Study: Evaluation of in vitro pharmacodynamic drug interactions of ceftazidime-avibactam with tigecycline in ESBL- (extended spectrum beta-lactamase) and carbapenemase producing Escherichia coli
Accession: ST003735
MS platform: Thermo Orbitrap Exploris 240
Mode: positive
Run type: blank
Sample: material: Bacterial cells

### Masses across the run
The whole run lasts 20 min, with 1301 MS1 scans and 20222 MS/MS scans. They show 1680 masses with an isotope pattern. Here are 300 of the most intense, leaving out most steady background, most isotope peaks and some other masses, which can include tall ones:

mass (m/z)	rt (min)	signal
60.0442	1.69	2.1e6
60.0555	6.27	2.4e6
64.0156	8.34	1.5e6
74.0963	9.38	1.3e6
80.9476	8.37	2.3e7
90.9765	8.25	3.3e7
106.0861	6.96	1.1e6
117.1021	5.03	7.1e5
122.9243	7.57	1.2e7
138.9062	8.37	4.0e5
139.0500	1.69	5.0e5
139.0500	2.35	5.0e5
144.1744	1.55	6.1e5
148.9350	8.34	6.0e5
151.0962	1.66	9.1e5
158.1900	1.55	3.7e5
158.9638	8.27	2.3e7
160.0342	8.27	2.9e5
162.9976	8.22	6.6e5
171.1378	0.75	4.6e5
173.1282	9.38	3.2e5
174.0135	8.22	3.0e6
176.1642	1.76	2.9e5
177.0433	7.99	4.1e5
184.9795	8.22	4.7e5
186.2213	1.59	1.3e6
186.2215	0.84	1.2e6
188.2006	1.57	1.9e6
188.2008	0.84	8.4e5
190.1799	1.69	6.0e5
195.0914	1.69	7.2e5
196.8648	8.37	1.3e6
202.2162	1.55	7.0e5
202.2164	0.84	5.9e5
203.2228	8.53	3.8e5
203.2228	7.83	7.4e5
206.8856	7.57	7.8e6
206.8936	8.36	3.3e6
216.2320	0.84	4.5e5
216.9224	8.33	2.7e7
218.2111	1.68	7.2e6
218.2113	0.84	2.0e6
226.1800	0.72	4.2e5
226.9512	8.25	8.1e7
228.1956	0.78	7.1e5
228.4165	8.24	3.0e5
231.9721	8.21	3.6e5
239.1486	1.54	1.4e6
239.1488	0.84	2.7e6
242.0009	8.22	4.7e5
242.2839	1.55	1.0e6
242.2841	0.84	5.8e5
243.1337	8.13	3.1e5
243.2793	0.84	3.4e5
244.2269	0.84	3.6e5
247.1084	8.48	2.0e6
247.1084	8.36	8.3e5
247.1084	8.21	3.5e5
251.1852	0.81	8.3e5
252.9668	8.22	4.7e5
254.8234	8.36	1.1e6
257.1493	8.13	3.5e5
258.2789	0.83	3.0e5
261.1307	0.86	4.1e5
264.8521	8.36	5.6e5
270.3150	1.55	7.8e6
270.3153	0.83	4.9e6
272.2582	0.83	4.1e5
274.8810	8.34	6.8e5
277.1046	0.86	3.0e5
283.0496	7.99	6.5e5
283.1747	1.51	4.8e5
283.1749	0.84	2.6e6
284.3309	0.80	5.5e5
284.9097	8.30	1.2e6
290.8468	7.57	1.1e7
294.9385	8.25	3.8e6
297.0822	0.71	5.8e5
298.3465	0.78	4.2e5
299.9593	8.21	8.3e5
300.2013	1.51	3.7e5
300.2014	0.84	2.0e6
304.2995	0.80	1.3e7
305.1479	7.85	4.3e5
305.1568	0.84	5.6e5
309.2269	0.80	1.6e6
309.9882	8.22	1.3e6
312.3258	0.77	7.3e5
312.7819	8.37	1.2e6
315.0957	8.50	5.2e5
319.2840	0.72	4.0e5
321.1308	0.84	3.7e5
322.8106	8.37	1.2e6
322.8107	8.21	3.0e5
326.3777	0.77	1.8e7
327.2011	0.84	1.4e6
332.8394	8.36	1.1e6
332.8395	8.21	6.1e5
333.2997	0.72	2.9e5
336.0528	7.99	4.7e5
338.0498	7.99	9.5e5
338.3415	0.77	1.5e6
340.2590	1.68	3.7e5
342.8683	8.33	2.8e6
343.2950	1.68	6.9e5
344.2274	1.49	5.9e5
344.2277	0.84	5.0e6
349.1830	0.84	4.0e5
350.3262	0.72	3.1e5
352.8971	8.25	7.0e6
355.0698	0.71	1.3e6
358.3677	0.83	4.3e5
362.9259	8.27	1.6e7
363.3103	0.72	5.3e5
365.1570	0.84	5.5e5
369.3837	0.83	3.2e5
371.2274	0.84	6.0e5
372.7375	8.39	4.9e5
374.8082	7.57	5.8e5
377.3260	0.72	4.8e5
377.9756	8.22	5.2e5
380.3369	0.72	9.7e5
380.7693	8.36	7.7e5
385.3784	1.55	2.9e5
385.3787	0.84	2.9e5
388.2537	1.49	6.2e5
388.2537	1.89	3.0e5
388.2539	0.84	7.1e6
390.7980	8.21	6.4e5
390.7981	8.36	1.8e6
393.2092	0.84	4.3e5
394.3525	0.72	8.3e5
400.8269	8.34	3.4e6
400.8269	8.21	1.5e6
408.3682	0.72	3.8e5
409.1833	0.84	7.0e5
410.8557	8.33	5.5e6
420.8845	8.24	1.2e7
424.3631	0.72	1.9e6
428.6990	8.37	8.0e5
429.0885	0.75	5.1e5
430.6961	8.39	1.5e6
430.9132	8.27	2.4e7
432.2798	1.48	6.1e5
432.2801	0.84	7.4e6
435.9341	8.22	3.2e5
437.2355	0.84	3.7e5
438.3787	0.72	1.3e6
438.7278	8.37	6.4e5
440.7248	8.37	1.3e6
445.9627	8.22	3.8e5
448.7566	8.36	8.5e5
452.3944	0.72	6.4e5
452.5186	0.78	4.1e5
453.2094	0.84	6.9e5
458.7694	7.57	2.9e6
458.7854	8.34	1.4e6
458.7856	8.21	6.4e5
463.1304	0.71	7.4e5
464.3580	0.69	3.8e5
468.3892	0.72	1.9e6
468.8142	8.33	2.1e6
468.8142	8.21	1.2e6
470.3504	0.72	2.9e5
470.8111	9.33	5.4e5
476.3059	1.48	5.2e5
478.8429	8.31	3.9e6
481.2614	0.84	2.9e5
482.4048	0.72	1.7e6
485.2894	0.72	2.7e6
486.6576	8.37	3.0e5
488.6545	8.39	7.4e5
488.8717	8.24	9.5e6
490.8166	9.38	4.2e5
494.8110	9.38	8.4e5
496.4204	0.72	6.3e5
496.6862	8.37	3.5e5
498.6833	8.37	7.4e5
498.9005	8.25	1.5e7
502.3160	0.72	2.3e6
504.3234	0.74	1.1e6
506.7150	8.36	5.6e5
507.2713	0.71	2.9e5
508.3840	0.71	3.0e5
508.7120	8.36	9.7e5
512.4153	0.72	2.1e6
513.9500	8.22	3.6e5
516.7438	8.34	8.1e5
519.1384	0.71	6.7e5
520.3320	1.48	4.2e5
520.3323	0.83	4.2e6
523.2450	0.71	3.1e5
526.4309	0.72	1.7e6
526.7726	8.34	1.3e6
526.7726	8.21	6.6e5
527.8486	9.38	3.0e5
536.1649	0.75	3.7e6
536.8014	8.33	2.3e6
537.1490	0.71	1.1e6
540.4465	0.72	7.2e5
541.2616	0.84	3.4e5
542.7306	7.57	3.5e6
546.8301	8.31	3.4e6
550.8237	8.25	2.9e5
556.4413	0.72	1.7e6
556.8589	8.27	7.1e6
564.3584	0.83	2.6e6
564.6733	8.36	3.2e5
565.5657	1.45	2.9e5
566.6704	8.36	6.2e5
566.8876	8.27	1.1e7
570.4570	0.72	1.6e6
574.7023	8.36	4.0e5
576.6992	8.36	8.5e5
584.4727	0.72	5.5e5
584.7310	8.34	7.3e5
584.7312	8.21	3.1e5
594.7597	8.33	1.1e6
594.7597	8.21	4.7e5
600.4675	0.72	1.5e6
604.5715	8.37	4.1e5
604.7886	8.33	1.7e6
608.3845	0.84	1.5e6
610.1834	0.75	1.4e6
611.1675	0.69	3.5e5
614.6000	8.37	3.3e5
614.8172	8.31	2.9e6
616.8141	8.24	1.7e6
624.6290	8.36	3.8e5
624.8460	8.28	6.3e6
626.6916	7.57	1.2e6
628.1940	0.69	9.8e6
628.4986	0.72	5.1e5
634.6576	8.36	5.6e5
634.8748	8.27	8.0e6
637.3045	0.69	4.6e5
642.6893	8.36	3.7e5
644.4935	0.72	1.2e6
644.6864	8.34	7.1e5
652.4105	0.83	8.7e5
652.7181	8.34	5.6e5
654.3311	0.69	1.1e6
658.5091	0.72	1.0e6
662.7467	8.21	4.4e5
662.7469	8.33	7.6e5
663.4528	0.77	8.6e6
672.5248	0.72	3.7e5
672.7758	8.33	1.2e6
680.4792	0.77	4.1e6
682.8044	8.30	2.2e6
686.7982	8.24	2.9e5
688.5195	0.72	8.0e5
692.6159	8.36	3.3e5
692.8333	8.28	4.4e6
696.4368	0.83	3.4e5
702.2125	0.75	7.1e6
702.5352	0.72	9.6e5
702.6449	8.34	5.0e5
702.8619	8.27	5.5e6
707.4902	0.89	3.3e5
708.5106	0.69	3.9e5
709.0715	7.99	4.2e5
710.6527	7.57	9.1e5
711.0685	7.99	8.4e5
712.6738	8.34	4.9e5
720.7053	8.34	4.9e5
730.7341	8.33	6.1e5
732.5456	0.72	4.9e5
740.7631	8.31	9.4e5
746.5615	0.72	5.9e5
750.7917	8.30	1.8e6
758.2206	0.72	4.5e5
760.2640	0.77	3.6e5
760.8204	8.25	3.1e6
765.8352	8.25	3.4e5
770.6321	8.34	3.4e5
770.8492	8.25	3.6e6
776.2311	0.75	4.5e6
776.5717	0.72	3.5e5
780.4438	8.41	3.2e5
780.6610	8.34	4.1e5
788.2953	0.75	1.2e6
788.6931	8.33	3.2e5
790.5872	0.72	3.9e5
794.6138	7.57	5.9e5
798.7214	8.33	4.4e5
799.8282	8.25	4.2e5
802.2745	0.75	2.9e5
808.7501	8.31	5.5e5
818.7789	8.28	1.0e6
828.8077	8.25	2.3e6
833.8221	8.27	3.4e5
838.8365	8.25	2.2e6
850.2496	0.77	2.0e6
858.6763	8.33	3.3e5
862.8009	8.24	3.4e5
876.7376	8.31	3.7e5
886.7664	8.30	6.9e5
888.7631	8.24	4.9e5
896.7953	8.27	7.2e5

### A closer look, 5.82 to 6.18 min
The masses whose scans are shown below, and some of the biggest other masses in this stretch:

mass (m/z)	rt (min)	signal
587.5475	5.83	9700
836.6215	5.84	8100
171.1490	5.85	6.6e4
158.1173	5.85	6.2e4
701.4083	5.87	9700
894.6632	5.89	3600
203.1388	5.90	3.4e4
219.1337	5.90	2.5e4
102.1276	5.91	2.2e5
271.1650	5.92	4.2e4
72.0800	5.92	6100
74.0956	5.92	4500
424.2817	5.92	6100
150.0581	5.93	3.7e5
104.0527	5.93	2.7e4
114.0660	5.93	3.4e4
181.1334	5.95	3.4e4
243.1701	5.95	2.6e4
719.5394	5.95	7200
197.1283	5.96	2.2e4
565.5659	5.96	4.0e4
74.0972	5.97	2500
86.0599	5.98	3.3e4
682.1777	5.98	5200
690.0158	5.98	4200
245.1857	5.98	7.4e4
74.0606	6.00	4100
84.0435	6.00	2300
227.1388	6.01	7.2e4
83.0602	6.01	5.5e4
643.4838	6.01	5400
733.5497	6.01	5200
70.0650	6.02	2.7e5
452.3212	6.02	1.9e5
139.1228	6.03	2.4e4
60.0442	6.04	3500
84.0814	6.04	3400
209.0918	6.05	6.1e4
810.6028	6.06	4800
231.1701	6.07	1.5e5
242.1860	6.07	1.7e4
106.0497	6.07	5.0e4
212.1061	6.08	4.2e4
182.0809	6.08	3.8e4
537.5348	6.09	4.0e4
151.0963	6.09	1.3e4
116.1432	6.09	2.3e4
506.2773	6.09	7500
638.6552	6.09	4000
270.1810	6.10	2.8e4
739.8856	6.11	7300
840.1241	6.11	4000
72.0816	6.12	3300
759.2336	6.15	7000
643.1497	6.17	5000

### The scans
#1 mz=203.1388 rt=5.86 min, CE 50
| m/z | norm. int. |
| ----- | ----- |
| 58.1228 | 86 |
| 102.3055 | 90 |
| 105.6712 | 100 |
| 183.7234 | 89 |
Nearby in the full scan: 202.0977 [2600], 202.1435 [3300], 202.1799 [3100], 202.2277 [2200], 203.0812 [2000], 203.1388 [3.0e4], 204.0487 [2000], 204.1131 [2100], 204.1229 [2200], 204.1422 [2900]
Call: The ion is C9H19N2O3+. A better scan would help confirm this. Some main peaks are unassigned, so the spectrum may be mixed.

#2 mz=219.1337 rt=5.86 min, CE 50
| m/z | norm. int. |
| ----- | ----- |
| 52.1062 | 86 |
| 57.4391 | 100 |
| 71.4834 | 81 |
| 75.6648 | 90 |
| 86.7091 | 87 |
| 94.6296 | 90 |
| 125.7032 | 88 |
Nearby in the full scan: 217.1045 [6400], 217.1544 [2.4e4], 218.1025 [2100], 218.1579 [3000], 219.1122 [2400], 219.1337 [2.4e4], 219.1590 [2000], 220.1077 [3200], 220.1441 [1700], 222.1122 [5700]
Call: The ion is C9H19N2O4+. A better scan would help confirm this. Some main peaks are unassigned, so the spectrum may be mixed.

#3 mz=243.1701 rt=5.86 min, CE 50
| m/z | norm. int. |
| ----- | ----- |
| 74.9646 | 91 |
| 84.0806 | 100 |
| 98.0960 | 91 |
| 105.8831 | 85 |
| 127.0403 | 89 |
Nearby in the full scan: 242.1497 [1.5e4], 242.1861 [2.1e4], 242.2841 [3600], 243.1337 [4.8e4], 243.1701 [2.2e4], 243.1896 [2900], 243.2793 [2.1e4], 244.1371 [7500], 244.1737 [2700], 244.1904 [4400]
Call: The ion is C12H23N2O3+. A better scan would help confirm this. The spectrum may be mixed.

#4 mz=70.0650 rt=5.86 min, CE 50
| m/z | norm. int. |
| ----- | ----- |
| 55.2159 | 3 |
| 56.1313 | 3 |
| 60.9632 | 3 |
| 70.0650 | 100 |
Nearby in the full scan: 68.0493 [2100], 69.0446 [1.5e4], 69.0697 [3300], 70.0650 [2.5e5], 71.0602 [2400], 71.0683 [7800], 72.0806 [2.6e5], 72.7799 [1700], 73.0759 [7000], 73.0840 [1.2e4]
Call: Tentative composition C4H8N+. A better scan would help confirm this.

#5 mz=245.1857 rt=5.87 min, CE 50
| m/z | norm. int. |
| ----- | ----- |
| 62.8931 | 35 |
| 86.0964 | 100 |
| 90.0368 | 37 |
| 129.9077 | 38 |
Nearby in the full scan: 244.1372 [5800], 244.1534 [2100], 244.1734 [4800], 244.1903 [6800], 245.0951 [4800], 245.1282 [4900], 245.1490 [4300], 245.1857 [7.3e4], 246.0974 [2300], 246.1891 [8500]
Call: The ion is C12H25N2O3+. A better scan would help confirm this. Some main peaks are unassigned, so the spectrum may be mixed.

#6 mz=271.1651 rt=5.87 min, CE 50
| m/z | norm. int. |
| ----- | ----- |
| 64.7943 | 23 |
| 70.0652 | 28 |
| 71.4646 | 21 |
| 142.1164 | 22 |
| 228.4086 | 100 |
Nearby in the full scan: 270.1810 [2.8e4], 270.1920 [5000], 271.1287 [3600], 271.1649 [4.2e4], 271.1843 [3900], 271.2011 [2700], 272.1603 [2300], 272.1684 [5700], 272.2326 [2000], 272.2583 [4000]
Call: Tentative composition C13H23N2O4+. This ion alone may not settle the call. Some main peaks are unassigned, so the spectrum may be mixed.

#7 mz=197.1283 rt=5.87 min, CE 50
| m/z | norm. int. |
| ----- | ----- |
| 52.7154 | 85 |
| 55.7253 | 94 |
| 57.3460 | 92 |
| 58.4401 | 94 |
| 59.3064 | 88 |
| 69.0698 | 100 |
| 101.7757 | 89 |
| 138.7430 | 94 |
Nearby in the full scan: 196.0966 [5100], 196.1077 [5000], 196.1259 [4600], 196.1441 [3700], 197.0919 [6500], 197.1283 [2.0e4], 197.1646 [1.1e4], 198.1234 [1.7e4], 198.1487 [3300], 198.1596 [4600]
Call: Tentative composition C10H17N2O2+. This ion alone may not settle the call. Some main peaks are unassigned, so the spectrum may be mixed.

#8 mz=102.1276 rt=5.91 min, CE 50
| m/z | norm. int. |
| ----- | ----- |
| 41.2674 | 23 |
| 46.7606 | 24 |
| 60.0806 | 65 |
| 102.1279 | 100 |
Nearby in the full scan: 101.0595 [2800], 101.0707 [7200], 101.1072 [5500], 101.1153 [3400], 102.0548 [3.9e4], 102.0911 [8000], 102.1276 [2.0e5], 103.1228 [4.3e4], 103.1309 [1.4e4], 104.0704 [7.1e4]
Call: Mass differences fit C3H6 to 60.0806. The ion is C6H16N+. A better scan would help confirm this.

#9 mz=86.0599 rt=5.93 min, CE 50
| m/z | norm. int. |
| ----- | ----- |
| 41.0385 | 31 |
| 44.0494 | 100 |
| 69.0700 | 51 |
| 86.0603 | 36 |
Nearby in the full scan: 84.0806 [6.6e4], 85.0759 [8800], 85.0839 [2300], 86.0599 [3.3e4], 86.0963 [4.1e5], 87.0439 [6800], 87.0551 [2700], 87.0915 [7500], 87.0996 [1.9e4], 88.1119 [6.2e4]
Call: Mass differences fit C2H2O to 44.0494, CH3NO to 41.0385. Fragment formulas: 44.0494 C2H6N+, 41.0385 C3H5+. C4H8NO+; most likely C4H7NO as [M+H]+. No structure assigned. The spectrum may be mixed.

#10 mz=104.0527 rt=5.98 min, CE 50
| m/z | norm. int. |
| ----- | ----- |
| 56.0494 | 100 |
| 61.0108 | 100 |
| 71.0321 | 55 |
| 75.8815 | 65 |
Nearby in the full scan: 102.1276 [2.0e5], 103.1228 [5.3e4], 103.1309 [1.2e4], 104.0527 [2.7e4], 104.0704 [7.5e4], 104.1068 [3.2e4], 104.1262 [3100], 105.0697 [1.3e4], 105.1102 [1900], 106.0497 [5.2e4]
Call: Mass differences fit CH4S to 56.0494. Assigned ions: 61.0108 C2H5S+, 56.0494 C3H6N+. C4H10NS+; most likely C4H9NS as [M+H]+. No structure assigned. The spectrum may be mixed.

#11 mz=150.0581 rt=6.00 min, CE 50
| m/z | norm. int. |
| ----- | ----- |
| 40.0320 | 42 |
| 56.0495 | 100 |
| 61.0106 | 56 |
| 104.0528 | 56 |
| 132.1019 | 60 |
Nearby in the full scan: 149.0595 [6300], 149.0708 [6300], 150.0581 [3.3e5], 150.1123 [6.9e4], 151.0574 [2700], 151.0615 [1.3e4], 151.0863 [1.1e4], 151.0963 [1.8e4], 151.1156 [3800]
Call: Mass differences fit CH2O2 to 104.0528. Fragments: 104.0528 C4H10NS+, 56.0495 C3H6N+. C5H12NO2S+; most likely C5H11NO2S as [M+H]+. No structure assigned. Likely class: Carboxylic acids and derivatives.
Ranked candidates for C5H11NO2S [M+H]+: Methionine, CSCCC(N)C(=O)O: 0.32; not listed: 0.68

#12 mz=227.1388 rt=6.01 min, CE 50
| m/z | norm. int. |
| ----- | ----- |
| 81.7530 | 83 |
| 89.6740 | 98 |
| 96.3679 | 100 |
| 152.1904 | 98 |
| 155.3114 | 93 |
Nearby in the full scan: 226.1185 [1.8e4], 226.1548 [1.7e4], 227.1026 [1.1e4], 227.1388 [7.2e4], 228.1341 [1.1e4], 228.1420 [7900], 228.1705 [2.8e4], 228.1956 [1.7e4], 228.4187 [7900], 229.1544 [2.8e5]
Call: The ion is C11H19N2O3+. A better scan would help confirm this. Some main peaks are unassigned, so the spectrum may be mixed.

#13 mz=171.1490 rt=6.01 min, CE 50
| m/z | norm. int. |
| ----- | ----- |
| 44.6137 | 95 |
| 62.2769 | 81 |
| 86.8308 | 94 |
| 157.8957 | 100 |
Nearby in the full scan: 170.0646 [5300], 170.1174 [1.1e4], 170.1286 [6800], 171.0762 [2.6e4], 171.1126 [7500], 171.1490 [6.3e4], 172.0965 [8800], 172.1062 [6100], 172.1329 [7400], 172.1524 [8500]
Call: Tentative composition C9H19N2O+. A better scan would help confirm this. Some main peaks are unassigned, so the spectrum may be mixed.

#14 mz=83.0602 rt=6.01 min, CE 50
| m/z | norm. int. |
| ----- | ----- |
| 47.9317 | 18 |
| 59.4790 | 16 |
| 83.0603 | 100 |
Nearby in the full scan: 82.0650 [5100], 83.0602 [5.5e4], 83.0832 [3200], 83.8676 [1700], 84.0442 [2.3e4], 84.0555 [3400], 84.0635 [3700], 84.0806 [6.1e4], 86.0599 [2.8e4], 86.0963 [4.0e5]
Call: The ion is C4H7N2+. A better scan would help confirm this.

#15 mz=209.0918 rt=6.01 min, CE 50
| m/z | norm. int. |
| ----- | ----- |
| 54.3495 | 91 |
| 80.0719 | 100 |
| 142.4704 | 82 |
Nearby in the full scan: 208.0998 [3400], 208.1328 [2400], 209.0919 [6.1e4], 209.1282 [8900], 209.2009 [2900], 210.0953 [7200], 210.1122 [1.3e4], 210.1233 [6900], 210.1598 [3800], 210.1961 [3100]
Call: The ion is C10H13N2O3+. A better scan would help confirm this.

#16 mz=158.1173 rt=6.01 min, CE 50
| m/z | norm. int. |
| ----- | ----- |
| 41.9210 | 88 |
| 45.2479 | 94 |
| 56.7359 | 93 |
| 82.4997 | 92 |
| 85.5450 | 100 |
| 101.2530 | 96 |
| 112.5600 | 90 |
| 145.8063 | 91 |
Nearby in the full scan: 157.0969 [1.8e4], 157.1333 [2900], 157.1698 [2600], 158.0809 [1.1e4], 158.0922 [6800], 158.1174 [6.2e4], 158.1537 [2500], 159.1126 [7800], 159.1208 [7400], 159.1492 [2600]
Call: The ion is C8H16NO2+. A better scan would help confirm this. Some main peaks are unassigned, so the spectrum may be mixed.

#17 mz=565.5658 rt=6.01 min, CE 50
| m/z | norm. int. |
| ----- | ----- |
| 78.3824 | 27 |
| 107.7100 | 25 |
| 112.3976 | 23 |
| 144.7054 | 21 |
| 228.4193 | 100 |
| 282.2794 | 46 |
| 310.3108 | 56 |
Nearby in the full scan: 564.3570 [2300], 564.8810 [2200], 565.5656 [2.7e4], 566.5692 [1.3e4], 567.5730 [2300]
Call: The ion is C36H73N2O2+. Some main peaks are unassigned, so the spectrum may be mixed.

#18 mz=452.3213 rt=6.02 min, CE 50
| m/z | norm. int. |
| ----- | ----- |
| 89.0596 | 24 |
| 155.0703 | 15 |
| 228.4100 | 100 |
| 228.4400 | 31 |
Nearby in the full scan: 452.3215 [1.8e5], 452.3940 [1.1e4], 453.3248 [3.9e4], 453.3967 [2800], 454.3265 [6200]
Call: Tentative composition C22H46NO8+. A better scan would help confirm this. Some main peaks are unassigned, so the spectrum may be mixed.

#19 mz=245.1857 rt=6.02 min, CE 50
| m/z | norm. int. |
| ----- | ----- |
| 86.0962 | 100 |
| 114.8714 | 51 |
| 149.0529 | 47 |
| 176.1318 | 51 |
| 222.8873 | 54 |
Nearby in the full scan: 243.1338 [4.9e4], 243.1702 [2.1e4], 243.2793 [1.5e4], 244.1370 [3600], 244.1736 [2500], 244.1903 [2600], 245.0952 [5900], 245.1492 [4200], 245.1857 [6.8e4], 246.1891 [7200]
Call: The ion is C12H25N2O3+. A better scan would help confirm this. Some main peaks are unassigned, so the spectrum may be mixed.

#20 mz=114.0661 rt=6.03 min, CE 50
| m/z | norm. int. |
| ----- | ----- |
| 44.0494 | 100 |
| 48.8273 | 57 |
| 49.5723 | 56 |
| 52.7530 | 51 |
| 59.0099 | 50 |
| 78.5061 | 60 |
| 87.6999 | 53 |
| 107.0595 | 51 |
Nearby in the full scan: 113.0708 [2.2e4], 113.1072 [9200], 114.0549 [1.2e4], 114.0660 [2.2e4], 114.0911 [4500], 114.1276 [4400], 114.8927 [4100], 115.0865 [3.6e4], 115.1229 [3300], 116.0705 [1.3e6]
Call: The ion is C4H8N3O+. Some main peaks are unassigned, so the spectrum may be mixed.

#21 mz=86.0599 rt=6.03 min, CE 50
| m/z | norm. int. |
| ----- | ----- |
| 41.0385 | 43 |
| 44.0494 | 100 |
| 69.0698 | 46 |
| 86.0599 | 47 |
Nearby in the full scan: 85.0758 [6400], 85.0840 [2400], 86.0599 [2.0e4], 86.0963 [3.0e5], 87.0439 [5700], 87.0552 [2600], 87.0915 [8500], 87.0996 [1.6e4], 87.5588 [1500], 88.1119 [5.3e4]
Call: Mass differences fit C2H2O to 44.0494, CH3NO to 41.0385. Fragment formulas: 44.0494 C2H6N+, 41.0385 C3H5+. C4H8NO+; most likely C4H7NO as [M+H]+. No structure assigned. The spectrum may be mixed.

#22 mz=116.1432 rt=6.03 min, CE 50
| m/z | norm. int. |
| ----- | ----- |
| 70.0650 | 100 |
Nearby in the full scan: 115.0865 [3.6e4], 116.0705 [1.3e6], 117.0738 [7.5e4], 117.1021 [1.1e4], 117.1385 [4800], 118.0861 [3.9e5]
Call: Tentative composition C7H18N+. Some main peaks are unassigned, so the spectrum may be mixed. The spectrum may be mixed.

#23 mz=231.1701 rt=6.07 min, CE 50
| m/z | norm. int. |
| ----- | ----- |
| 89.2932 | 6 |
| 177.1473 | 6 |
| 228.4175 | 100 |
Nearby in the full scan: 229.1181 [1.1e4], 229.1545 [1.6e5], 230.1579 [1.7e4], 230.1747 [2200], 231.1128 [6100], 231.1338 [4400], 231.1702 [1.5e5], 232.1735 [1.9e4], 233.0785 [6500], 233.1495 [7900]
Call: The ion is C11H23N2O3+. A better scan would help confirm this. Some main peaks are unassigned, so the spectrum may be mixed.

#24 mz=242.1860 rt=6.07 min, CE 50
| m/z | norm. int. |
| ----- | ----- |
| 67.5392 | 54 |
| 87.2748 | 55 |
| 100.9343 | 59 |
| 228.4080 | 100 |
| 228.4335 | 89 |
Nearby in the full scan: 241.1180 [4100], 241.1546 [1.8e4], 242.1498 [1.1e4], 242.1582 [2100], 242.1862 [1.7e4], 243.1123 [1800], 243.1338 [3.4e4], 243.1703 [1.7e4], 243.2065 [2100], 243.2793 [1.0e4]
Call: The ion is C12H24N3O2+. A better scan would help confirm this. Some main peaks are unassigned, so the spectrum may be mixed.

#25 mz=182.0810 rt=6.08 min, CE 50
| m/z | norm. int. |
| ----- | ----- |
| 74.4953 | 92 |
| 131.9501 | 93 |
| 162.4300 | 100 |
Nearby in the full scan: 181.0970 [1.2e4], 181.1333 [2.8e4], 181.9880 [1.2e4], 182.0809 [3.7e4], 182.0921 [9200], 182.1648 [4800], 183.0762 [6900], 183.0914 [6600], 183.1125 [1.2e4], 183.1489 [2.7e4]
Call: The ion is C9H12NO3+. A better scan would help confirm this. Some main peaks are unassigned, so the spectrum may be mixed.

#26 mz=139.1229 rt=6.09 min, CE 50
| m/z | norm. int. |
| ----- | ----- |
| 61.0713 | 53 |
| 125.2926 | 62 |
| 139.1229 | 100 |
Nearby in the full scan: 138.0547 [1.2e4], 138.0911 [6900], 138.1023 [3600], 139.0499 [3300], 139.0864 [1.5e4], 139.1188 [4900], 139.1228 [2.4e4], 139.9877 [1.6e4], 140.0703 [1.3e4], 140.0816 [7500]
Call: Tentative composition C8H15N2+. This ion alone may not settle the call. Some main peaks are unassigned, so the spectrum may be mixed. The spectrum may be mixed.

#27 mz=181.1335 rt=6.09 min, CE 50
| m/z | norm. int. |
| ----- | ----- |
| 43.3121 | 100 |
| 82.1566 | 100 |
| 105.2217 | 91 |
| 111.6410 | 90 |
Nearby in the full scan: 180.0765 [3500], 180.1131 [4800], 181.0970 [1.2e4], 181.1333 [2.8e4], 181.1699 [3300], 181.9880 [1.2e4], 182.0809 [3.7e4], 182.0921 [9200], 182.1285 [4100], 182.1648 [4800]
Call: The ion is C10H17N2O+. A better scan would help confirm this. Some main peaks are unassigned, so the spectrum may be mixed.

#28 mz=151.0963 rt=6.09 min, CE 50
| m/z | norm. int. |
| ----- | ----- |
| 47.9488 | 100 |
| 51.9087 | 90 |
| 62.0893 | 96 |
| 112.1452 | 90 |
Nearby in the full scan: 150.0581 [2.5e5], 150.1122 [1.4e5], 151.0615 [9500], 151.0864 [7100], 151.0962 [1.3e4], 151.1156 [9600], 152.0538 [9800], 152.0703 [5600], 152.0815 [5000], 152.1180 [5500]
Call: Tentative composition C6H15O4+. Some main peaks are unassigned, so the spectrum may be mixed. The spectrum may be mixed.

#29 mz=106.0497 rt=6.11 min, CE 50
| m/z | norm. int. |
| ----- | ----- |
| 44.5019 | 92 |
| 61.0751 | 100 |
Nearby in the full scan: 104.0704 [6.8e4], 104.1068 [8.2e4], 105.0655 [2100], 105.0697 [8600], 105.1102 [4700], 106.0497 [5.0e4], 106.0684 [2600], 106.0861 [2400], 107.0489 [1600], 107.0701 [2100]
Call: Tentative composition C4H10NS+. The selected precursor is its M+2 isotope peak.

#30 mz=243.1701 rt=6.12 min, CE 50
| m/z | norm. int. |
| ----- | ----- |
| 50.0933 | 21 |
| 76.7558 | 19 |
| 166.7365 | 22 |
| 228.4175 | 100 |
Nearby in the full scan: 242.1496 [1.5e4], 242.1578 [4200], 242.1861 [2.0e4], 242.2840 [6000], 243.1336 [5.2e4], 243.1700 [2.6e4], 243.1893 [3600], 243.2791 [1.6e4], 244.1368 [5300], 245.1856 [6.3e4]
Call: The ion is C12H23N2O3+. A better scan would help confirm this. Some main peaks are unassigned, so the spectrum may be mixed. The spectrum may be mixed.

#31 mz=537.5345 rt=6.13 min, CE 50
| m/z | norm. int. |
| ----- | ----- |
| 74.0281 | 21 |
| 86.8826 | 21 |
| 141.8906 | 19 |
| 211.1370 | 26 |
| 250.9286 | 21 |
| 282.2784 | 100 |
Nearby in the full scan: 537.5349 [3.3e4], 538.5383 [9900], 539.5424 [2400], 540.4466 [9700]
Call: Tentative composition C34H69N2O2+.

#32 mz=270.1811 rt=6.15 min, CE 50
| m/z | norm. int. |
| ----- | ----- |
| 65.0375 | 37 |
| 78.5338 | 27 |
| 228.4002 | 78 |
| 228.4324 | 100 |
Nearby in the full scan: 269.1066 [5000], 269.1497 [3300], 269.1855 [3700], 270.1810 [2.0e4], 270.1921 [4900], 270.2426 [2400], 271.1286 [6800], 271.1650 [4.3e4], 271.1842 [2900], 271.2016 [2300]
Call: The ion is C13H24N3O3+. A better scan would help confirm this. Some main peaks are unassigned, so the spectrum may be mixed.

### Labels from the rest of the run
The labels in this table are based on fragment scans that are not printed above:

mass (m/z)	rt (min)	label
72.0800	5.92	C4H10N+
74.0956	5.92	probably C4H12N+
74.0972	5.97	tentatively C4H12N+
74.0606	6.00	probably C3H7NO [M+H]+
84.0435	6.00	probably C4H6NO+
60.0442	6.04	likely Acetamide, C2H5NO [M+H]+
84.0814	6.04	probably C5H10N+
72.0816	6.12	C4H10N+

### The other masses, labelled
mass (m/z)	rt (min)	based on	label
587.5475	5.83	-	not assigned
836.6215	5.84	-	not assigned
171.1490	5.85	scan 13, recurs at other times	tentatively C9H19N2O+ (the spectrum may be mixed) (perhaps background, or a peak's tail)
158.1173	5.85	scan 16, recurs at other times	probably C8H16NO2+ (the spectrum may be mixed) (perhaps background, or a peak's tail)
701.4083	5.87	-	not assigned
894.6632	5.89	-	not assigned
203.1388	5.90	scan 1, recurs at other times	probably C9H19N2O3+ (the spectrum may be mixed) (perhaps background, or a peak's tail)
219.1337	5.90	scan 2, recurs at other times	probably C9H19N2O4+ (the spectrum may be mixed) (perhaps background, or a peak's tail)
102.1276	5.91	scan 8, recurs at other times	probably C6H16N+ (perhaps background, or a peak's tail)
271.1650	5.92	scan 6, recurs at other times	tentatively C13H23N2O4+ (the spectrum may be mixed) (perhaps background, or a peak's tail)
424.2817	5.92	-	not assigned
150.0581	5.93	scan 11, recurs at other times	probably C5H11NO2S [M+H]+ (perhaps background, or a peak's tail)
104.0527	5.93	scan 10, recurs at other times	probably C4H9NS [M+H]+ (the spectrum may be mixed) (perhaps background, or a peak's tail)
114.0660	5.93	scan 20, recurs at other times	probably C4H8N3O+ (the spectrum may be mixed) (perhaps background, or a peak's tail)
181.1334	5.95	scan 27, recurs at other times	probably C10H17N2O+ (the spectrum may be mixed) (perhaps background, or a peak's tail)
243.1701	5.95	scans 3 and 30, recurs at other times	probably C12H23N2O3+ (the spectrum may be mixed) (perhaps background, or a peak's tail)
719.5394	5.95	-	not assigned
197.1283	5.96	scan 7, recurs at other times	tentatively C10H17N2O2+ (the spectrum may be mixed) (perhaps background, or a peak's tail)
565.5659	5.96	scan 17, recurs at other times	probably C36H73N2O2+ (the spectrum may be mixed) (perhaps background, or a peak's tail)
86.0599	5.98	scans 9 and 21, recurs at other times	probably C4H7NO [M+H]+ (the spectrum may be mixed) (perhaps background, or a peak's tail)
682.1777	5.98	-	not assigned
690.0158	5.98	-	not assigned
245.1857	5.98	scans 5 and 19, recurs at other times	probably C12H25N2O3+ (the spectrum may be mixed) (perhaps background, or a peak's tail)
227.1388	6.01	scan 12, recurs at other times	probably C11H19N2O3+ (the spectrum may be mixed) (perhaps background, or a peak's tail)
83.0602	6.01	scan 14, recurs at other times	probably C4H7N2+ (perhaps background, or a peak's tail)
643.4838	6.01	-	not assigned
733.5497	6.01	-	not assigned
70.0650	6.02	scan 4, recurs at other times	tentatively C4H8N+ (perhaps background, or a peak's tail)
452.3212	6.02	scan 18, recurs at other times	tentatively C22H46NO8+ (the spectrum may be mixed) (perhaps background, or a peak's tail)
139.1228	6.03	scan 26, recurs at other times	tentatively C8H15N2+ (the spectrum may be mixed) (perhaps background, or a peak's tail)
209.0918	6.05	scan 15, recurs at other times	probably C10H13N2O3+ (perhaps background, or a peak's tail)
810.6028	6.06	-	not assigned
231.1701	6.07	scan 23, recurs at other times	probably C11H23N2O3+ (the spectrum may be mixed) (perhaps background, or a peak's tail)
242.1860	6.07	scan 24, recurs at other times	probably C12H24N3O2+ (the spectrum may be mixed) (perhaps background, or a peak's tail)
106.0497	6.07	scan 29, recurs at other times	perhaps an isotope peak of C4H10NS+ (perhaps background, or a peak's tail)
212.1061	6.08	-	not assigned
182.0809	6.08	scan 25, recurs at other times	probably C9H12NO3+ (the spectrum may be mixed) (perhaps background, or a peak's tail)
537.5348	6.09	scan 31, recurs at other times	tentatively C34H69N2O2+ (perhaps background, or a peak's tail)
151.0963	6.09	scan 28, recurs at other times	tentatively C6H15O4+ (the spectrum may be mixed) (perhaps background, or a peak's tail)
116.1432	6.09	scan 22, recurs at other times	tentatively C7H18N+ (the spectrum may be mixed) (perhaps background, or a peak's tail)
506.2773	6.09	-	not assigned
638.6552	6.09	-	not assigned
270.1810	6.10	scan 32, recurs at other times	probably C13H24N3O3+ (the spectrum may be mixed) (perhaps background, or a peak's tail)
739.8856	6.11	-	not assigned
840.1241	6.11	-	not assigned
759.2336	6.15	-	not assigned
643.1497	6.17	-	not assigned